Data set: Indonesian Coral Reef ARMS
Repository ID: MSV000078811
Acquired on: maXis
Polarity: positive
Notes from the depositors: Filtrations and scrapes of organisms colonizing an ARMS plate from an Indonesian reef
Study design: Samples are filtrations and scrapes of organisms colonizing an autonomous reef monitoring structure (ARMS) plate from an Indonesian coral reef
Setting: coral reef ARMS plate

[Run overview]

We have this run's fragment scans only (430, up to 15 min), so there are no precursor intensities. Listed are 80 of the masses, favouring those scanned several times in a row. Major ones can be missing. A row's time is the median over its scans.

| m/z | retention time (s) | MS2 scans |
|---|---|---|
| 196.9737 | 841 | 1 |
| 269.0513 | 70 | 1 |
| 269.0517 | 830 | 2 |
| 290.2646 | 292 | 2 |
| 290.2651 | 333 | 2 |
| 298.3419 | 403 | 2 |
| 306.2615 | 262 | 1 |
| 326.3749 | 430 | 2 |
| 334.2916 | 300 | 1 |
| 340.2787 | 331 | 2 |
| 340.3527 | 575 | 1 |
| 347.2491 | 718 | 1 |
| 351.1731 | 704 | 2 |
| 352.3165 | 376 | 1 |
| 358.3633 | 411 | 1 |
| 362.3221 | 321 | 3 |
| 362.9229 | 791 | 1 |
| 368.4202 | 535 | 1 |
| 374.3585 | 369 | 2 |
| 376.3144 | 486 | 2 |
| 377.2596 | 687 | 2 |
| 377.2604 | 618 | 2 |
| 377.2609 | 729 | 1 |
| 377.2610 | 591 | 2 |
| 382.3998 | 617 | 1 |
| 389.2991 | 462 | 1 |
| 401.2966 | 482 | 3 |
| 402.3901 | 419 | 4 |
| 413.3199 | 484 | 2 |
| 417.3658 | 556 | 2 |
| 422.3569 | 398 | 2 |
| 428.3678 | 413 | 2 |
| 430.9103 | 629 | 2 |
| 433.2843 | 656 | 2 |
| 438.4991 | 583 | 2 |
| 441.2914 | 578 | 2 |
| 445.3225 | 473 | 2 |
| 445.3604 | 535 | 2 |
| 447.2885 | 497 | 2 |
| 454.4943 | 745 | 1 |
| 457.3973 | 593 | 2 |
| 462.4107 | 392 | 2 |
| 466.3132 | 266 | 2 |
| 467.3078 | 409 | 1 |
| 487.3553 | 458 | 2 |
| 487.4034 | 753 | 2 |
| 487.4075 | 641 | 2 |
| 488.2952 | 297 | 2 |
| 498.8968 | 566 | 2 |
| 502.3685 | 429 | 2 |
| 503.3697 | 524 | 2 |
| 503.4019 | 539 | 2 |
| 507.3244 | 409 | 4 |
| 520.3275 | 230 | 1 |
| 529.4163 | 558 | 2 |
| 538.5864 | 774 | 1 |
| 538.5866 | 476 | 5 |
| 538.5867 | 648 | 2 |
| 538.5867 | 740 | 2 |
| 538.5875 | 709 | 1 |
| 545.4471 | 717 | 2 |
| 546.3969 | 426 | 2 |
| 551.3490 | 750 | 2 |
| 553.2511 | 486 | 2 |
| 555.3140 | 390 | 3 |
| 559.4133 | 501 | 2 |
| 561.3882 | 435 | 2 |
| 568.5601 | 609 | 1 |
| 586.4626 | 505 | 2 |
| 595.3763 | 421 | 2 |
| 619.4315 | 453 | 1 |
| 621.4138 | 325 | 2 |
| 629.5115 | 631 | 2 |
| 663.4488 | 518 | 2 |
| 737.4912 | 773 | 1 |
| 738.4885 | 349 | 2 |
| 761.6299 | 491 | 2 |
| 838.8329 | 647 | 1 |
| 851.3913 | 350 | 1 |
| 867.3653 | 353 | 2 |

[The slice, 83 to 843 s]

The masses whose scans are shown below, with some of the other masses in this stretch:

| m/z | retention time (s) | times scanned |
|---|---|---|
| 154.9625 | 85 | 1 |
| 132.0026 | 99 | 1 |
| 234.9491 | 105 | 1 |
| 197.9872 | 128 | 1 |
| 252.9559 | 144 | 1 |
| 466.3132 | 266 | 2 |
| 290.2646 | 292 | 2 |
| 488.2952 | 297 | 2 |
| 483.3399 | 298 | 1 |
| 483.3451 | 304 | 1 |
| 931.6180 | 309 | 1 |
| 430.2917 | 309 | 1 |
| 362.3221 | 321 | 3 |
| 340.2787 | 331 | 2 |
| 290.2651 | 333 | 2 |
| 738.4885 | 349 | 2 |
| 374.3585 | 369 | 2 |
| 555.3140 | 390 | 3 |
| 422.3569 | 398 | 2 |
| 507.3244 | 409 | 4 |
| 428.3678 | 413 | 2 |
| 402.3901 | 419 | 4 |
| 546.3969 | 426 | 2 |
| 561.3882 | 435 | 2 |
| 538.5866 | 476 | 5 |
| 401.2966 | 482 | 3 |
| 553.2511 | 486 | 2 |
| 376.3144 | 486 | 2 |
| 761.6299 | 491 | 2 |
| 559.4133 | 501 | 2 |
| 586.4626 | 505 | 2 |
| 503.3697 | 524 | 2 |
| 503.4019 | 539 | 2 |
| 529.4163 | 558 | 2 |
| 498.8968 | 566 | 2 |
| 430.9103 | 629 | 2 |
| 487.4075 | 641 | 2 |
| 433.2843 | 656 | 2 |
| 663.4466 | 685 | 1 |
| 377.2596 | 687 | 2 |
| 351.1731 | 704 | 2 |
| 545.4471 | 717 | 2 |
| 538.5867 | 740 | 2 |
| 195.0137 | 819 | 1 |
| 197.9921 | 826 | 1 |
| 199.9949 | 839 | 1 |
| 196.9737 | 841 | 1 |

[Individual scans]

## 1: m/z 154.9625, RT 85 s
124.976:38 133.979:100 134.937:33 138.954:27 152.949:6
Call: Reads as inorganic or metal-containing ion. Confidence 0.65.

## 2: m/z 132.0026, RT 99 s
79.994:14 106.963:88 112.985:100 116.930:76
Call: Reads as inorganic or metal-containing ion. Confidence 0.65.

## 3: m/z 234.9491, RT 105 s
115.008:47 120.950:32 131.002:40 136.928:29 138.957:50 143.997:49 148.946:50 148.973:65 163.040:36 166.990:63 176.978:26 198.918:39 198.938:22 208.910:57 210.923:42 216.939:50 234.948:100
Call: Reads as inorganic or metal-containing ion. Confidence 0.65.

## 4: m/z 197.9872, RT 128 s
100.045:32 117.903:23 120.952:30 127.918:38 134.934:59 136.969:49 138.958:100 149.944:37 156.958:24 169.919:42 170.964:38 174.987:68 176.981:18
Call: Reads as inorganic or metal-containing ion. Confidence 0.65.

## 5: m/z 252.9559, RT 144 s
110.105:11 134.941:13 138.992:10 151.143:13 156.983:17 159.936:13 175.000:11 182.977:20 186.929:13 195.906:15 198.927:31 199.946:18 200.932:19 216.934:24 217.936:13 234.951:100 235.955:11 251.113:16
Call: Reads as inorganic or metal-containing ion. Confidence 0.65.

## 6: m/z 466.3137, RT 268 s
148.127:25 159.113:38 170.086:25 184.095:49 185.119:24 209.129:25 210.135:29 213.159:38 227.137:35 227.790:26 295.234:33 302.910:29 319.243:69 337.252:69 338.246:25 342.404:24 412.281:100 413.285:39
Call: Tentatively glycocholic acid, CC(CCC(=O)NCC(=O)O)C1CCC2C3C(O)CC4CC(O)CCC4(C)C3CC(O)C12C or a related isomer (C26H43NO6, [M+H]+). Some main peaks are unassigned, so the spectrum may be mixed.

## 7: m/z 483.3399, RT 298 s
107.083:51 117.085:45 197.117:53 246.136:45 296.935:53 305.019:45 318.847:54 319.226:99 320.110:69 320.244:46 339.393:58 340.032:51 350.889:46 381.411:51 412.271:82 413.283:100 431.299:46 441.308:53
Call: Best ion formula, uncertain: C26H47N2O6+. This scan alone may not settle the call.

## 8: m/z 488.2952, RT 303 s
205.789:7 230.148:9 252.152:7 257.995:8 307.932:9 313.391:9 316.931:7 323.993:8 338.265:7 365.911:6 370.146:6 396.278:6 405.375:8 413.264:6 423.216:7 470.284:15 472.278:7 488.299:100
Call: Best ion formula, uncertain: C26H43NNaO6+. Another ion of the same compound would help confirm this.

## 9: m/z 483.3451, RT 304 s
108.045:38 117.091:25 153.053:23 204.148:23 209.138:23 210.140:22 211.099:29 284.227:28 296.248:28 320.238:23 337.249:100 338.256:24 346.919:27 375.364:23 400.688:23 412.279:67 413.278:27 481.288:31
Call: Tentatively glycocholic acid, CC(CCC(=O)NCC(=O)O)C1CCC2C3C(O)CC4CC(O)CCC4(C)C3CC(O)C12C or a related isomer (C26H43NO6, [M+NH4]+). Confidence 0.56.
Ranked candidates for C26H43NO6 [M+NH4]+: glycocholic acid, CC(CCC(=O)NCC(=O)O)C1CCC2C3C(O)CC4CC(O)CCC4(C)C3CC(O)C12C (0.26) | CC(CCC(=O)NCC(=O)O)C1CCC2C3CC(O)C4CC(O)CCC4(C)C3CC(O)C12C (0.04) | glycohyocholic acid, CC(CCC(=O)NCC(=O)O)C1CCC2C3C(O)C(O)C4CC(O)CCC4(C)C3CCC12C (0.03) | none of these (0.67)
Peak assignments: m/z 413.278 C25H37N2O3+ | m/z 320.238 C23H30N+ | m/z 209.138 C9H21O5+ | m/z 117.091 C6H13O2+ | m/z 108.045 C6H6NO+

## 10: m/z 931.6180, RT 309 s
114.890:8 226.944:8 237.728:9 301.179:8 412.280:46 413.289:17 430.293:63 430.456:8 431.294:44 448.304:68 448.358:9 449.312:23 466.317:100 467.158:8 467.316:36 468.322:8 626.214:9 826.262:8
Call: Best ion formula, uncertain: C52H87N2O12+. Confidence 0.68.
Peak assignments: m/z 466.317 C26H44NO6+ | m/z 448.358 C31H46NO+ | m/z 430.293 C26H40NO4+ | m/z 301.179 C19H25O3+

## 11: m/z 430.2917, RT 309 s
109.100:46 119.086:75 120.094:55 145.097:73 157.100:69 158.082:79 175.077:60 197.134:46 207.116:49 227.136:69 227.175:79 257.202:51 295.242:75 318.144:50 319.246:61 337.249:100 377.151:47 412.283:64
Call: Best ion formula, uncertain: C26H40NO4+. This scan alone may not settle the call. Some main peaks are unassigned, so the spectrum may be mixed.

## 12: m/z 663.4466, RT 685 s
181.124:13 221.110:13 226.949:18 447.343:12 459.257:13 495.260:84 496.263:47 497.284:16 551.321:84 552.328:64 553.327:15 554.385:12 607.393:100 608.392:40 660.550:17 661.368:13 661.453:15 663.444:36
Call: Best ion formula, uncertain: C42H64O4P+. The call may need more than this one scan. Some main peaks are unassigned, so the spectrum may be mixed.

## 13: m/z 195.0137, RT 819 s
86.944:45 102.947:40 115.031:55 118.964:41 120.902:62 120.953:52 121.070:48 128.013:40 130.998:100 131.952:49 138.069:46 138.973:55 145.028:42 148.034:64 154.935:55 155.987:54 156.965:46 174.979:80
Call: Reads as inorganic or metal-containing ion. Confidence 0.65.

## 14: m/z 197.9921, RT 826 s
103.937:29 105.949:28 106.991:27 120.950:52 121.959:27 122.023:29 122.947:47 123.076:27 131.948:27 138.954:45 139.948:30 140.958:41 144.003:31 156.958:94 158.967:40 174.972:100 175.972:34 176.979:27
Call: Reads as inorganic or metal-containing ion. Confidence 0.65.

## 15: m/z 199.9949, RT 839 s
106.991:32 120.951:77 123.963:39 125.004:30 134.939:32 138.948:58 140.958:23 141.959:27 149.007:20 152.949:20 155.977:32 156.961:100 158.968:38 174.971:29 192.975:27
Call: Reads as inorganic or metal-containing ion. Confidence 0.65.

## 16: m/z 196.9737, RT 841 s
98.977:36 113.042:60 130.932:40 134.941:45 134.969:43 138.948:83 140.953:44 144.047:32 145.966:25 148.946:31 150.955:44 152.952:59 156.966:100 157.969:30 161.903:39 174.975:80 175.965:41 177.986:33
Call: Reads as inorganic or metal-containing ion. Confidence 0.65.

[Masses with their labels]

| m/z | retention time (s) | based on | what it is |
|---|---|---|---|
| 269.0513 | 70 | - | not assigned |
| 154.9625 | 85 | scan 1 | probably an inorganic or metal-containing ion |
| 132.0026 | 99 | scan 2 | probably an inorganic or metal-containing ion |
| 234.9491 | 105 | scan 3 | probably an inorganic or metal-containing ion |
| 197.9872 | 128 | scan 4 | probably an inorganic or metal-containing ion |
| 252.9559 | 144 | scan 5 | probably an inorganic or metal-containing ion |
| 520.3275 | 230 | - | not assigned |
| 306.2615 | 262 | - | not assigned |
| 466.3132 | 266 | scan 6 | tentatively glycocholic acid or an isomer, C26H43NO6 [M+H]+ (the spectrum may be mixed) |
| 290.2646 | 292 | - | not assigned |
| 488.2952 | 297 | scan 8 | tentatively C26H43NNaO6+ |
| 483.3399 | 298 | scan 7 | tentatively C26H47N2O6+ |
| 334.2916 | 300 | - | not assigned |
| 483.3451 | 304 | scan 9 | tentatively glycocholic acid or an isomer, C26H43NO6 [M+NH4]+ |
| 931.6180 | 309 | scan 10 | tentatively C52H87N2O12+ |
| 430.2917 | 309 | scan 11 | tentatively C26H40NO4+ (the spectrum may be mixed) |
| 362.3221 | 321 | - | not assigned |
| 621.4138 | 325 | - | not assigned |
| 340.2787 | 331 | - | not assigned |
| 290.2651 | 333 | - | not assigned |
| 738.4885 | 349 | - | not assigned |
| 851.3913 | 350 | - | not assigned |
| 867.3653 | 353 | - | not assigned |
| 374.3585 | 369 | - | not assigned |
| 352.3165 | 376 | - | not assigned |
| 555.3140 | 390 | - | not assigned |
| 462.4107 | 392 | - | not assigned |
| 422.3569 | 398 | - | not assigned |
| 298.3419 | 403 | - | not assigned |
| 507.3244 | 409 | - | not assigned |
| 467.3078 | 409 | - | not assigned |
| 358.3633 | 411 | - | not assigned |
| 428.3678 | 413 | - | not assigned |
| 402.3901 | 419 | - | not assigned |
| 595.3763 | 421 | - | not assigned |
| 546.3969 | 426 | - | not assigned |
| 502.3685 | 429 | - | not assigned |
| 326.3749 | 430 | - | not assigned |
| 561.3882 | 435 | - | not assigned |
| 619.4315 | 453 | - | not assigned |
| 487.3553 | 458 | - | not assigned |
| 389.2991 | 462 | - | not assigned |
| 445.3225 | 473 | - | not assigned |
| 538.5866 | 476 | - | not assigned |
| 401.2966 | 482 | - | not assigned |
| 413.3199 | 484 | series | likely an ethoxylated polymer, one of a series with steps of C2H4O |
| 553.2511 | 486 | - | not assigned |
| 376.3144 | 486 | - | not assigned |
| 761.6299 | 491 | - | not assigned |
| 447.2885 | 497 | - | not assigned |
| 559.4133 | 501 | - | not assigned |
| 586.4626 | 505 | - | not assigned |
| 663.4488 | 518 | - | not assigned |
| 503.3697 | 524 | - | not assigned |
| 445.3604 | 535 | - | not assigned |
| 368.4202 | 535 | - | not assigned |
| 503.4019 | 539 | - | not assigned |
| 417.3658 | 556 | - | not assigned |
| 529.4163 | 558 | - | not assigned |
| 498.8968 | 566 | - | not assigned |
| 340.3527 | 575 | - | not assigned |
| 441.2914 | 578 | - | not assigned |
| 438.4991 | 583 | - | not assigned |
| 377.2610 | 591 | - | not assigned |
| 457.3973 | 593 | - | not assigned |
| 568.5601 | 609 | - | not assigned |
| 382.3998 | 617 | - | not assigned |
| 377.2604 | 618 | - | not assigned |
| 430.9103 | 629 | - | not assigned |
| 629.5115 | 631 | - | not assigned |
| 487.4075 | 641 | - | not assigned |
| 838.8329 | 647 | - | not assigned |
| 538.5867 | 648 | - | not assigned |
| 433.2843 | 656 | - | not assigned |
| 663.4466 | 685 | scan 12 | tentatively C42H64O4P+ (the spectrum may be mixed) |
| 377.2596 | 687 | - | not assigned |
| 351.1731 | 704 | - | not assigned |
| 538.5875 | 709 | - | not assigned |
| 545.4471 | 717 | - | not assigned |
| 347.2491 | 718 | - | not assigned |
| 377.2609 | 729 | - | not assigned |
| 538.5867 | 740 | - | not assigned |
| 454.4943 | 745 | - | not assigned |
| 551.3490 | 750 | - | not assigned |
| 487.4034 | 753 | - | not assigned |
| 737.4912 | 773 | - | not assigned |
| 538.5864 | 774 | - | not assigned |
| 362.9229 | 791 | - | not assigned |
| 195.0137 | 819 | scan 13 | probably an inorganic or metal-containing ion |
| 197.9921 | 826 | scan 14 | probably an inorganic or metal-containing ion |
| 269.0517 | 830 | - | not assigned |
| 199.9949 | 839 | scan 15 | probably an inorganic or metal-containing ion |
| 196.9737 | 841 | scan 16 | probably an inorganic or metal-containing ion |